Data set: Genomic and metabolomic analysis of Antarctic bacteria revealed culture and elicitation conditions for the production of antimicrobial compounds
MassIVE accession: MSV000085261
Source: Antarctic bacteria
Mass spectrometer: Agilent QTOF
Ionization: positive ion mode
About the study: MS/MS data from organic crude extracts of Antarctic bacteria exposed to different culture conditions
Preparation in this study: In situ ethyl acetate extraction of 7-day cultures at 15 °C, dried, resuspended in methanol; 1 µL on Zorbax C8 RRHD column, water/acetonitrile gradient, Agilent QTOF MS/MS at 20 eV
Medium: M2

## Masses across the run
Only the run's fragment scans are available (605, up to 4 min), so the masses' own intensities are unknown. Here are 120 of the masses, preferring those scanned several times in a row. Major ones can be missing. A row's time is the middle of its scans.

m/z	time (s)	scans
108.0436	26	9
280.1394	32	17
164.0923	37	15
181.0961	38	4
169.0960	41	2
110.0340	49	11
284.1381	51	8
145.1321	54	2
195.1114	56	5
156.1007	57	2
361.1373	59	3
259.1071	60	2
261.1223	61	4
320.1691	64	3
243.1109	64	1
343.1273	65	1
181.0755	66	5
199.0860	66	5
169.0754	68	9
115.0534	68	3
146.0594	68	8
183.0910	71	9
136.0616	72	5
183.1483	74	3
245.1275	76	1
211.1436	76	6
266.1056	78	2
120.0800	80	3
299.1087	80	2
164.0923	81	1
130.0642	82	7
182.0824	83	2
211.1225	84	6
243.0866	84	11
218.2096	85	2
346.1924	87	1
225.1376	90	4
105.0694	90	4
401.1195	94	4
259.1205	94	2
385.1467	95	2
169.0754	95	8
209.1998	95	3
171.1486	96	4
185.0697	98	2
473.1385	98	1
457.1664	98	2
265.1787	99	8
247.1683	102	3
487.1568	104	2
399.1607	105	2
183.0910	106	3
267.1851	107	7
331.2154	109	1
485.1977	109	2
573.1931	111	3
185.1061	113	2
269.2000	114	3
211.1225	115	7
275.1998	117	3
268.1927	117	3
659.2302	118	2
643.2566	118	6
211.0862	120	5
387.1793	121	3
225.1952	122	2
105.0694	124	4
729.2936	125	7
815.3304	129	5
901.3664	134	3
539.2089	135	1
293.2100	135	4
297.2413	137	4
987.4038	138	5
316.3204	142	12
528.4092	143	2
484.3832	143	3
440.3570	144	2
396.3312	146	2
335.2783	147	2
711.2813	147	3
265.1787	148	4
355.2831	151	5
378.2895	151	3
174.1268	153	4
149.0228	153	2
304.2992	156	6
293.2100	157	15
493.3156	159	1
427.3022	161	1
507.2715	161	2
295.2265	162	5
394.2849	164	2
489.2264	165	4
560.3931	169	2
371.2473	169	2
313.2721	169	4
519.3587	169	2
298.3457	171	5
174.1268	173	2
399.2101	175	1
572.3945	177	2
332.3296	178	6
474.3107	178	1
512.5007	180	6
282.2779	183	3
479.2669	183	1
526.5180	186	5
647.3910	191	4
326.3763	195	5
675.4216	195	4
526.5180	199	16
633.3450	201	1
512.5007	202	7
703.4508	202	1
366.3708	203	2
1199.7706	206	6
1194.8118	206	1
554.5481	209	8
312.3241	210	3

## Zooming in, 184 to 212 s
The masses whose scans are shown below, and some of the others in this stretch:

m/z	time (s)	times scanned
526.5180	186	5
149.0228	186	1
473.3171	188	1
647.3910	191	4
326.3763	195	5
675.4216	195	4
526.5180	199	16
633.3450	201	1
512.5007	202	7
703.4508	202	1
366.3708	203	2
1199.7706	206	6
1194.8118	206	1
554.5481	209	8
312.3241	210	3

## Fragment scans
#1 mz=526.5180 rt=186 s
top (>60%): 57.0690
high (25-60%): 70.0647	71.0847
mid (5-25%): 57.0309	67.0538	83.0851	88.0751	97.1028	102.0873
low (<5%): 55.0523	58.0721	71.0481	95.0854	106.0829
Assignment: Composition C33H68NO3+; not identified further.
Assigned peaks: 57.0690 = C4H9+ | 67.0538 = C5H7+ | 71.0481 = C4H7O+ | 71.0847 = C5H11+ | 83.0851 = C6H11+ | 95.0854 = C7H11+

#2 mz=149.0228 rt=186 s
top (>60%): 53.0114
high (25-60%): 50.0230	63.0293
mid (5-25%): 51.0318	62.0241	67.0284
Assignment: Ion formula probably C8H5O3+. Much of the strong signal is not assigned to this ion.

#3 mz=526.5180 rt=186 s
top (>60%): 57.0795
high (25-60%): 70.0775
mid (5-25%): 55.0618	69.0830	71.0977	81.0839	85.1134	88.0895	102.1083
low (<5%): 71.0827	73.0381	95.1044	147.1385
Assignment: Composition C33H68NO3+; not identified further. A better scan would help confirm this. Much of the strong signal is not assigned to this ion.

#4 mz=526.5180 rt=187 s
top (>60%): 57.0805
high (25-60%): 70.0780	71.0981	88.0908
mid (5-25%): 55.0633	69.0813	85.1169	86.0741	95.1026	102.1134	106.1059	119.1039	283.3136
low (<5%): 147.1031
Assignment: Composition C33H68NO3+; not identified further. A better scan would help confirm this. Much of the strong signal is not assigned to this ion.

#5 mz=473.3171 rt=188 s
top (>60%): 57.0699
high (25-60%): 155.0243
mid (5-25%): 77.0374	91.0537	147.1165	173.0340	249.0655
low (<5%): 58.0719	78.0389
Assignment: Composition C29H46O3P+; not identified further.
Assigned peaks: 57.0699 = C4H9+ | 77.0374 = C6H5+ | 91.0537 = C7H7+ | 147.1165 = C11H15+ | 173.0340 = C7H10O3P+ | 249.0655 = C13H14O3P+

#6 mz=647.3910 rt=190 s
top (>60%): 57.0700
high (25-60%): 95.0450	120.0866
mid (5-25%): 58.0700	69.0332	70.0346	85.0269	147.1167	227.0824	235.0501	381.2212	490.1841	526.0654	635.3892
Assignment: Low-mass fragments fit 147.1167 C11H15+, 57.0700 C4H9+. Formula: undetermined. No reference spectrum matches.

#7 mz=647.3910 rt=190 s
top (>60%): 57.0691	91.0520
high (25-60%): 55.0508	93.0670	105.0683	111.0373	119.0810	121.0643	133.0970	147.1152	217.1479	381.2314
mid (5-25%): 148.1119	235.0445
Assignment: Low-mass fragments fit 148.1119 C10H14N+, 57.0691 C4H9+. Formula: undetermined. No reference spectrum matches.

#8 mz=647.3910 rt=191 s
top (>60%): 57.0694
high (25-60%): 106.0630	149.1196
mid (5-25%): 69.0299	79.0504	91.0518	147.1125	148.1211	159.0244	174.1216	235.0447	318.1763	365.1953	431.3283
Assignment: Low-mass fragments fit 174.1216 C7H16N3O2+, 57.0694 C4H9+. Formula: undetermined. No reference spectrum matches.

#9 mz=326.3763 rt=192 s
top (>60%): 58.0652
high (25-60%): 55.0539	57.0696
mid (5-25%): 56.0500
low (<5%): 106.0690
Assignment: Ion C22H48N+, likely [M]+ of C22H48N; structure open. Likely class: Organonitrogen compounds.
Possible structures for C22H48N [M]+ (probability): Didecyl-dimethylammonium, CCCCCCCCCC[N+](C)(C)CCCCCCCCCC 0.24 | not listed 0.76
Assigned peaks: 55.0539 = C4H7+ | 57.0696 = C4H9+ | 58.0652 = C3H8N+

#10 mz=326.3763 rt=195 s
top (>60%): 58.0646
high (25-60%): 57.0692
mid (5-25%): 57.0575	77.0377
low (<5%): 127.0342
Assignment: Ion C22H48N+, likely [M]+ of C22H48N; structure open.
Assigned peaks: 57.0692 = C4H9+ | 58.0646 = C3H8N+

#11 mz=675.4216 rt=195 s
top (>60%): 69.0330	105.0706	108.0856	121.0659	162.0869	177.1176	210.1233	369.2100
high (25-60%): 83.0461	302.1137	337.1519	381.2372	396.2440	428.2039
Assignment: Formula: undetermined. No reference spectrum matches.

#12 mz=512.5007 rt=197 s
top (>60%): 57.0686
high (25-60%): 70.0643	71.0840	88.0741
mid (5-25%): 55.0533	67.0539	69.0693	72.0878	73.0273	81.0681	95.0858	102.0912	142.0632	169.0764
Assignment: Tentative formulas, best first: C32H66NO3+, score 0.78. If C32H66NO3+: fragments: 102.0912 C5H12NO+, 95.0858 C7H11+, 88.0741 C4H10NO+, 81.0681 C6H9+, 73.0273 C3H5O2+, 71.0840 C5H11+, 70.0643 C4H8N+, 69.0693 C5H9+, 67.0539 C5H7+, 57.0686 C4H9+, 55.0533 C4H7+. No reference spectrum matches.

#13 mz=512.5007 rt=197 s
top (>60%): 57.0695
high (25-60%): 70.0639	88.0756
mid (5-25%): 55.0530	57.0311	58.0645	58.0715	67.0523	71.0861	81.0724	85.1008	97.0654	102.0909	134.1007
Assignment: Tentative formulas, best first: C32H66NO3+, score 0.73. If C32H66NO3+: assigned ions: 102.0909 C5H12NO+, 97.0654 C6H9O+, 88.0756 C4H10NO+, 85.1008 C6H13+, 71.0861 C5H11+, 70.0639 C4H8N+, 58.0645 C3H8N+, 57.0695 C4H9+, 55.0530 C4H7+. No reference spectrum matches.

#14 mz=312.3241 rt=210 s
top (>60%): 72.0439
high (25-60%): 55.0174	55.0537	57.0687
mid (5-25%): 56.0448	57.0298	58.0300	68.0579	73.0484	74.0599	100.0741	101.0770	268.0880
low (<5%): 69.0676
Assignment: Ion C20H42NO+, likely [M+H]+ of C20H41NO; structure open.
Possible structures for C20H41NO [M+H]+ (probability): N,N-dimethyloctadecanamide, CCCCCCCCCCCCCCCCCC(=O)N(C)C 0.43 | not listed 0.57
Assigned peaks: 55.0174 = C3H3O+ | 55.0537 = C4H7+ | 57.0687 = C4H9+ | 58.0300 = C2H4NO+ | 72.0439 = C3H6NO+ | 74.0599 = C3H8NO+ | 100.0741 = C5H10NO+

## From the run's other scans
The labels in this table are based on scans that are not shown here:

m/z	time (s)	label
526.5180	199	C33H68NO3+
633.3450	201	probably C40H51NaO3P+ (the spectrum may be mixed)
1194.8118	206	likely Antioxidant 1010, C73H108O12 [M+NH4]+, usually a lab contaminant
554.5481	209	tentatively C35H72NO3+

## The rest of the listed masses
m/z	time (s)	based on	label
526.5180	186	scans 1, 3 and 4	C33H68NO3+
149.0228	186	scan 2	tentatively C8H5O3+ (the spectrum may be mixed)
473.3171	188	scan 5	C29H46O3P+
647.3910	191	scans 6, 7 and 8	unlabelled
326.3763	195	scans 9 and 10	probably C22H48N [M]+
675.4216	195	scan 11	unlabelled
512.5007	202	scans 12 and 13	unlabelled
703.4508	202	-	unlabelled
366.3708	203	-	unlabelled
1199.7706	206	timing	probably [M+Na]+ of the molecule that gives 1194.8118 (likely Antioxidant 1010), usually a lab contaminant
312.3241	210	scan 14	probably C20H41NO [M+H]+

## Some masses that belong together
- At 206 s, 2 masses probably come from one molecule, likely Antioxidant 1010 (C73H108O12), usually a lab contaminant: 1194.8118 [M+NH4]+ and 1199.7706 [M+Na]+.